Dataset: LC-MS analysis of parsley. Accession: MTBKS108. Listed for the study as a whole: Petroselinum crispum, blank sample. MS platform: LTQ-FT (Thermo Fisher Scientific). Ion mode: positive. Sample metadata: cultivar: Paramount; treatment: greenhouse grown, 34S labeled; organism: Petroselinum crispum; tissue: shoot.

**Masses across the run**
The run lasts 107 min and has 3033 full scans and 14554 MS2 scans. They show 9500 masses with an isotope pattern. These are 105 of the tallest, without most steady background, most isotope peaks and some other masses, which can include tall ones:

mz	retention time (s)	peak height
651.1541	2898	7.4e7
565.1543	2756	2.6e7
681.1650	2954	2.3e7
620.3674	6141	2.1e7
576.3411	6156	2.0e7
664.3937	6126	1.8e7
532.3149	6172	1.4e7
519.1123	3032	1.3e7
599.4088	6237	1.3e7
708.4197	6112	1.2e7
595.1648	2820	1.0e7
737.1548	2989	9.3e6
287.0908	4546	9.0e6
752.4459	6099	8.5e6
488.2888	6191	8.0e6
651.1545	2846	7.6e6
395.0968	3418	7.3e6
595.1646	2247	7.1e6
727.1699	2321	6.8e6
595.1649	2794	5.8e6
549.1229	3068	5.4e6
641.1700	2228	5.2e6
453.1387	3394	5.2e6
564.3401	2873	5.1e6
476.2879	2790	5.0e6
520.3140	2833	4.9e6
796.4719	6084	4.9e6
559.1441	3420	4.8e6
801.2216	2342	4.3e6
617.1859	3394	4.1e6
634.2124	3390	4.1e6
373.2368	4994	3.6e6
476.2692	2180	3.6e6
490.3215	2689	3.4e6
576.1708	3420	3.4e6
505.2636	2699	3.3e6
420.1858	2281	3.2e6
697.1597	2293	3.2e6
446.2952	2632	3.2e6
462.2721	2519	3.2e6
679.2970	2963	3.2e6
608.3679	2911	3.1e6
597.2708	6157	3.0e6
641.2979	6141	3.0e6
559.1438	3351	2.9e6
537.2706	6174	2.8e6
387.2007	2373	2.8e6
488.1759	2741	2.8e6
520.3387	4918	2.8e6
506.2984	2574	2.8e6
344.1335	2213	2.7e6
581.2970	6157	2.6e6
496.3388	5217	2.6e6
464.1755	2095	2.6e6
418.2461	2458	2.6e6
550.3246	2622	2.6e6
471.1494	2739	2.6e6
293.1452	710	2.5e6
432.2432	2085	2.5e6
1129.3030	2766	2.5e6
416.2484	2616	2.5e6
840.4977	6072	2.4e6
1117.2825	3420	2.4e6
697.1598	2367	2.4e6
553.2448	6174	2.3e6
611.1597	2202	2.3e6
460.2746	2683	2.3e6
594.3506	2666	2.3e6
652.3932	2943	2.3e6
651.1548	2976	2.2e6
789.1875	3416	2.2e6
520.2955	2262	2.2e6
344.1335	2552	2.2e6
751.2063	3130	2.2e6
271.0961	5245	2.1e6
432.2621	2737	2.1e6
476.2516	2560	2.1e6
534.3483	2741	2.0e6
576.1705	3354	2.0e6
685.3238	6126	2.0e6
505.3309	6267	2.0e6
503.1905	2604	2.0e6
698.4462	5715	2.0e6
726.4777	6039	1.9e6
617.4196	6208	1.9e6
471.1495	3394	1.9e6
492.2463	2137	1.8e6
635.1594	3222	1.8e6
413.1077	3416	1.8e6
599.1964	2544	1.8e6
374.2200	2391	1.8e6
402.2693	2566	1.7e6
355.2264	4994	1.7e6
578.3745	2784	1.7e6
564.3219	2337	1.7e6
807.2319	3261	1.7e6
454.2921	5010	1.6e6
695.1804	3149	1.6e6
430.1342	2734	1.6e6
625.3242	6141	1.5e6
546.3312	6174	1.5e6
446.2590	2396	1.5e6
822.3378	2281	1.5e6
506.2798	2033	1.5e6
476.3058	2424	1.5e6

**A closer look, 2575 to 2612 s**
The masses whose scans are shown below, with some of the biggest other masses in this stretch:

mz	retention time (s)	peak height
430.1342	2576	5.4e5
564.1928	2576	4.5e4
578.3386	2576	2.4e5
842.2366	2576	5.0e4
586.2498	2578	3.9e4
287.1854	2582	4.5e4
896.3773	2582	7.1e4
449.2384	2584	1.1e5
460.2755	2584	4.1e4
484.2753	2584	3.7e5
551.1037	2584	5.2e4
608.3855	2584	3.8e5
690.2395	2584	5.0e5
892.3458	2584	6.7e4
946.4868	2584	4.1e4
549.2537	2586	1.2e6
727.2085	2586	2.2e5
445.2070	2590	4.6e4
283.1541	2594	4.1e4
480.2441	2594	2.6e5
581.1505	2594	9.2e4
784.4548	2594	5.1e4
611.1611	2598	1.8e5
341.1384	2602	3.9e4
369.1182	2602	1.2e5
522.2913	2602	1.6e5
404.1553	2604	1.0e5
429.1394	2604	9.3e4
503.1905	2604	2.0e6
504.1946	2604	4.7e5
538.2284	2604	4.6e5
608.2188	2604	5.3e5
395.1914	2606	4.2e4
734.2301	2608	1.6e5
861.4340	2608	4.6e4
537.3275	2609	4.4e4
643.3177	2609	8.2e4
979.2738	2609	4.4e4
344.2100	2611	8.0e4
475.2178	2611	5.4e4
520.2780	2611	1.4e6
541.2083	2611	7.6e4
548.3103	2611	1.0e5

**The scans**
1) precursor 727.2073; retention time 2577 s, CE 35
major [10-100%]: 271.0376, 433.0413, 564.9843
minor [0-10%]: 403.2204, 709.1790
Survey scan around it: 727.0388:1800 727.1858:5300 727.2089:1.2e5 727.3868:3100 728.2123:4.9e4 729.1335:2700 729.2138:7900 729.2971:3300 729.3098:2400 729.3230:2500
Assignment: Ion formula probably C32H39O19+. A better scan would help confirm this.

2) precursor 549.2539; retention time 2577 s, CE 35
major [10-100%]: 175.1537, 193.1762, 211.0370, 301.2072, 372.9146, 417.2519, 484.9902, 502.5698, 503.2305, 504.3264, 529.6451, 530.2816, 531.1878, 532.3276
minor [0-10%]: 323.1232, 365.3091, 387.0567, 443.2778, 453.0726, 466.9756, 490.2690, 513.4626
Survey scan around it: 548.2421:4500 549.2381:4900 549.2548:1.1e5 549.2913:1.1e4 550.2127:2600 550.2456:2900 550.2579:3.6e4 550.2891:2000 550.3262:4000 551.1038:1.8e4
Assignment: The ion is C25H41O13+. A better scan would help confirm this. Much of the strong signal is not assigned to this ion.

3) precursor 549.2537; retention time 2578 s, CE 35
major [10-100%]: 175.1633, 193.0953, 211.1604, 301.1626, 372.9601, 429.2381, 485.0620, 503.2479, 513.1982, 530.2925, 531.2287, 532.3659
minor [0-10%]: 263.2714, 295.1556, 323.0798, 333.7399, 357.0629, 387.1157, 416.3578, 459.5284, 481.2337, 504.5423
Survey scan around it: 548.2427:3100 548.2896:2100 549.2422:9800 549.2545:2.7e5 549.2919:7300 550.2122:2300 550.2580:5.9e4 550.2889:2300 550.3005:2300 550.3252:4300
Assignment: The ion is C25H41O13+. A better scan would help confirm this. Much of the strong signal is not assigned to this ion.

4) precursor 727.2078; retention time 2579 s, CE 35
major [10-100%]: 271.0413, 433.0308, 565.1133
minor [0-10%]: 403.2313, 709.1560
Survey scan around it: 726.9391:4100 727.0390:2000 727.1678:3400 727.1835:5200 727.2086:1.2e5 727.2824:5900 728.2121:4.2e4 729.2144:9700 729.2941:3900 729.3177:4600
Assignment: Ion formula probably C32H39O19+. A better scan would help confirm this.

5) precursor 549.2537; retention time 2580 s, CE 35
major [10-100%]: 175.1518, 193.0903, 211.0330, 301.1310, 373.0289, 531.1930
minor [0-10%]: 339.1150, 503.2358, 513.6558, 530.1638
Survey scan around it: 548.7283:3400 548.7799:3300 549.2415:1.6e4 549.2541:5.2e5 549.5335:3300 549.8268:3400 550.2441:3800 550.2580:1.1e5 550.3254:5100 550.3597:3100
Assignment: The ion is C25H41O13+. A better scan would help confirm this. Much of the strong signal is not assigned to this ion.

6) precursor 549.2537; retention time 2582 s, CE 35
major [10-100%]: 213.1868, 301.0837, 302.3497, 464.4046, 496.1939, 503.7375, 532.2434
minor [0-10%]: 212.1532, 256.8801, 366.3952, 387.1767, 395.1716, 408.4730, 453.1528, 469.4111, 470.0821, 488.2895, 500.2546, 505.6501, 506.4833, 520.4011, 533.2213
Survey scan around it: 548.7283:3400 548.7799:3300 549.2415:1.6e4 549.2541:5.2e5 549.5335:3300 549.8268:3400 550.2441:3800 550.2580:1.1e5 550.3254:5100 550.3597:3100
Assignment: The ion is C25H41O13+. A better scan would help confirm this. Much of the strong signal is not assigned to this ion.

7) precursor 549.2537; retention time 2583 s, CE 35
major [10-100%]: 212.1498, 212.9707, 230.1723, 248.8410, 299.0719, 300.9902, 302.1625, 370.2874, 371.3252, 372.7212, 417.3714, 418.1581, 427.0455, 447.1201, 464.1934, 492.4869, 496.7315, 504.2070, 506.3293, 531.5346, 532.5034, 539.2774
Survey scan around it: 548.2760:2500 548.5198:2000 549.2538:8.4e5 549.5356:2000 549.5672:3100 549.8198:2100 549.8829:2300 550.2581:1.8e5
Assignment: The ion is C25H41O13+. A better scan would help confirm this. Much of the strong signal is not assigned to this ion.

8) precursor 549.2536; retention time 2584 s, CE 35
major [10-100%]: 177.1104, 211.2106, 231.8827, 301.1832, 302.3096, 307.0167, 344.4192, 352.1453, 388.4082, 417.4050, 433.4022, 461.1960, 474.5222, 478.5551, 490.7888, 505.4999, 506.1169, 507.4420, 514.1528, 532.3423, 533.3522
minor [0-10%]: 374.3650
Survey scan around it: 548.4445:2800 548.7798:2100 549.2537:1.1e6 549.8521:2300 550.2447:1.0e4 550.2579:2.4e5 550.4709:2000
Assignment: The ion is C25H41O13+. A better scan would help confirm this. Much of the strong signal is not assigned to this ion.

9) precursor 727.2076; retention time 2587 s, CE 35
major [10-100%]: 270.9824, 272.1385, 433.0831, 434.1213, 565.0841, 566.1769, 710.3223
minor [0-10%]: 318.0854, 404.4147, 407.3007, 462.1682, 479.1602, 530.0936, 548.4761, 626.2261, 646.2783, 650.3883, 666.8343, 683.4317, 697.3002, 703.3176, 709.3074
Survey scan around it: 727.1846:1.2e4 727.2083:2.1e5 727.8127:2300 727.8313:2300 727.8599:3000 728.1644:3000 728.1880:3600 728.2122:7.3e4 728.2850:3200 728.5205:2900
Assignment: Ion formula probably C32H39O19+. A better scan would help confirm this.
Assigned peaks: 433.0831 C13H21O16+; 434.1213 C21H22O10+•; 479.1602 C16H31O16+; 565.0841 C24H21O16+; 566.1769 C30H30O11+•

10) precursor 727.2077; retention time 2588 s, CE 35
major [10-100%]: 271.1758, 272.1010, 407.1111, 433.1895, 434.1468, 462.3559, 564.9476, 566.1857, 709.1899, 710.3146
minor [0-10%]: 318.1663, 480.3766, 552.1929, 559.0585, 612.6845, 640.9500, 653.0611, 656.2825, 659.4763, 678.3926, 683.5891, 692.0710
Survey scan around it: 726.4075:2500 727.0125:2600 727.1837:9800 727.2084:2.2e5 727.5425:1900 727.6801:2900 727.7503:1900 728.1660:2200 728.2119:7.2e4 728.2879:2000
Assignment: Ion formula probably C32H39O19+. A better scan would help confirm this.

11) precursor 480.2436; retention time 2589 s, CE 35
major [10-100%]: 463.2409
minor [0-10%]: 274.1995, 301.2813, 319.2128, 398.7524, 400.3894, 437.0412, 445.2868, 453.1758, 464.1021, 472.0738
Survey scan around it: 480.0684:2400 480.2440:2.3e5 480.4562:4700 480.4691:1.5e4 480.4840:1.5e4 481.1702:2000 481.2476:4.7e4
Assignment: Candidate ion formulas, none certain: C21H38NO11+, score 0.24.

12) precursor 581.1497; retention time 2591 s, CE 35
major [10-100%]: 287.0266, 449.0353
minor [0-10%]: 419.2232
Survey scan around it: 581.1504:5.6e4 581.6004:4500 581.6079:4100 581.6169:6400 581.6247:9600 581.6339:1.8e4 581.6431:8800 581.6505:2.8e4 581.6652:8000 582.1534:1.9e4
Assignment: Ion formula probably C26H29O15+. A better scan would help confirm this. The spectrum may be mixed.

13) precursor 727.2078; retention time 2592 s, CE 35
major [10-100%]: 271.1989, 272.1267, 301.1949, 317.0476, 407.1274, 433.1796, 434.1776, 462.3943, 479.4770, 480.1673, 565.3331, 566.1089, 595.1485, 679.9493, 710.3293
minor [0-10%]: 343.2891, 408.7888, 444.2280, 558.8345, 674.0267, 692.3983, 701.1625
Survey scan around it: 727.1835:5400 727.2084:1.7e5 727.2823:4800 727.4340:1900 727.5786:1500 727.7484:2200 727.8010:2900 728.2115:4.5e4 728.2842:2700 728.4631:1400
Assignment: Ion formula probably C32H39O19+.

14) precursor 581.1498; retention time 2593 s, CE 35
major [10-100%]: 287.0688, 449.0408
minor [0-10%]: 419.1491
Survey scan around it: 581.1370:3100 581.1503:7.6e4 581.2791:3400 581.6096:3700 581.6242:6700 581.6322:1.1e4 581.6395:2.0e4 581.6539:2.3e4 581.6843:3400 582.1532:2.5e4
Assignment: Ion formula probably C26H29O15+. A better scan would help confirm this. The spectrum may be mixed.

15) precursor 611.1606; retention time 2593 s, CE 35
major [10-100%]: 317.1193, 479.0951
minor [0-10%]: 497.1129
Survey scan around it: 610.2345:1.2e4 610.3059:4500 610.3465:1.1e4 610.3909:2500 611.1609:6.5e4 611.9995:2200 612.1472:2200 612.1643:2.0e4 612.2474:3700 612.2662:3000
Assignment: The ion is C27H31O16+. A better scan would help confirm this.

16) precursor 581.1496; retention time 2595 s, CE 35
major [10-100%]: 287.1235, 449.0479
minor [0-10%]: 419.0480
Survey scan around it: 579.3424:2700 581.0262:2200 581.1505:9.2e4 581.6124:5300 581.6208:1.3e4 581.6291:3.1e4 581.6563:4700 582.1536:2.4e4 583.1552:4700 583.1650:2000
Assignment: Ion formula probably C26H29O15+. A better scan would help confirm this. Much of the strong signal is not assigned to this ion.

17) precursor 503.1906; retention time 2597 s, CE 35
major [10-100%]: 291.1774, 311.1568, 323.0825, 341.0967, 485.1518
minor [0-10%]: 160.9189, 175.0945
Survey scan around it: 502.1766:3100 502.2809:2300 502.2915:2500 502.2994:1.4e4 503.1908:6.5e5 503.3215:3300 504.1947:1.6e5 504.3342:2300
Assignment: Ion formula probably C26H31O10+. A better scan would help confirm this. Much of the strong signal is not assigned to this ion.

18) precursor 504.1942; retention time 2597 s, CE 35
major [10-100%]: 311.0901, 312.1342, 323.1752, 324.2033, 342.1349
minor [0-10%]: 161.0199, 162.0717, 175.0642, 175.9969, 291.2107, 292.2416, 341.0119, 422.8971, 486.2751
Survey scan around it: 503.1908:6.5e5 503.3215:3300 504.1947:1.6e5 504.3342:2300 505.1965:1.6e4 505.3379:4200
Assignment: Ion formula probably C26H31O10+. What was isolated is the M+1 isotope of that ion.

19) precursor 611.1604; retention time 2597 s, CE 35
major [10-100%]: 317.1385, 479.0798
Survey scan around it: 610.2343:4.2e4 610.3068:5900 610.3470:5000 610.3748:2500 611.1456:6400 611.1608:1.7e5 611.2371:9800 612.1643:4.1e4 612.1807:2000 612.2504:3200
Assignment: Ion formula probably C27H31O16+. A better scan would help confirm this.
Assigned peaks: 317.1385 C18H21O5+

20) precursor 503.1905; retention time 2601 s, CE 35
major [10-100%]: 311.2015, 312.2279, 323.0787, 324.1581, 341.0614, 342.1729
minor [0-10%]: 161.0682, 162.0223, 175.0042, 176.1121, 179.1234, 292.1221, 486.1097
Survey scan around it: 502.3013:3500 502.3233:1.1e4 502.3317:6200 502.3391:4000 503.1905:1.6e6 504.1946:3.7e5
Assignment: Ion formula probably C26H31O10+. A better scan would help confirm this.
Assigned peaks: 311.2015 C21H27O2+; 324.1581 C17H24O6+•

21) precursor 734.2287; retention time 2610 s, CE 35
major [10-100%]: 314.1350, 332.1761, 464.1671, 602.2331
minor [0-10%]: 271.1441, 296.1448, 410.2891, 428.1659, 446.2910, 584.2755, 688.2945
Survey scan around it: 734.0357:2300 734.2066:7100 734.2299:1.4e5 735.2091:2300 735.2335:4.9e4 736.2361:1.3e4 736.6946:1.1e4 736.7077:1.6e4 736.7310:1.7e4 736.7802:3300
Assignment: Candidate ion formulas, none certain: C26H46N3O17P2+, score 0.70. The first would be C26H45N3O17P2 as [M+H]+. Under C26H46N3O17P2+: assigned product ions: 464.1671 C19H31NO10P+, 410.2891 C23H40NO5+, 271.1441 C16H19N2O2+.

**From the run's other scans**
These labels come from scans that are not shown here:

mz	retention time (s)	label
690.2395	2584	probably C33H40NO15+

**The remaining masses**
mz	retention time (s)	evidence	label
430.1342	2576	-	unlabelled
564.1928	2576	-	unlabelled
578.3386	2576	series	likely an ethoxylated polymer, one of a series with steps of C2H4O
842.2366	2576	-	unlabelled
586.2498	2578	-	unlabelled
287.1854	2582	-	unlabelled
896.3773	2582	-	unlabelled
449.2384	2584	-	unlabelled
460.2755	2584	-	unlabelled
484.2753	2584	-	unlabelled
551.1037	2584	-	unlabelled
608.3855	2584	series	likely an ethoxylated polymer, one of a series with steps of C2H4O
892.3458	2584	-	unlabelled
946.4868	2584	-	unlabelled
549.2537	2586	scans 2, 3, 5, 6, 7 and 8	probably C25H41O13+ (the spectrum may be mixed)
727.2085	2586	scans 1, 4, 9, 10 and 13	tentatively C32H39O19+
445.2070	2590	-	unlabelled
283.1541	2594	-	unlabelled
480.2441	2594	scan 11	unlabelled
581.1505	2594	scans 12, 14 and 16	tentatively C26H29O15+ (the spectrum may be mixed)
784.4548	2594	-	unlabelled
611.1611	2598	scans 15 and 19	probably C27H31O16+
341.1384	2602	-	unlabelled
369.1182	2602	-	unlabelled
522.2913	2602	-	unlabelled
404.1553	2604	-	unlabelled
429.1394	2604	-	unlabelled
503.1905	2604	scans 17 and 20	tentatively C26H31O10+ (the spectrum may be mixed)
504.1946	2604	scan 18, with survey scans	probably an isotope peak of 503.1905
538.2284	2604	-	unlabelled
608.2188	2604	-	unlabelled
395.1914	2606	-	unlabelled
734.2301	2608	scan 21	unlabelled
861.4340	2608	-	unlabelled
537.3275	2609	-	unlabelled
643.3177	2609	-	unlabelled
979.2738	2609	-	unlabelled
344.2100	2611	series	likely an ethoxylated polymer, one of a series with steps of C2H4O
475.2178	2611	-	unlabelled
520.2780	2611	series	likely an ethoxylated polymer, one of a series with steps of C2H4O
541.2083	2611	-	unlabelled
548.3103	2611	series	likely an ethoxylated polymer, one of a series with steps of C2H4O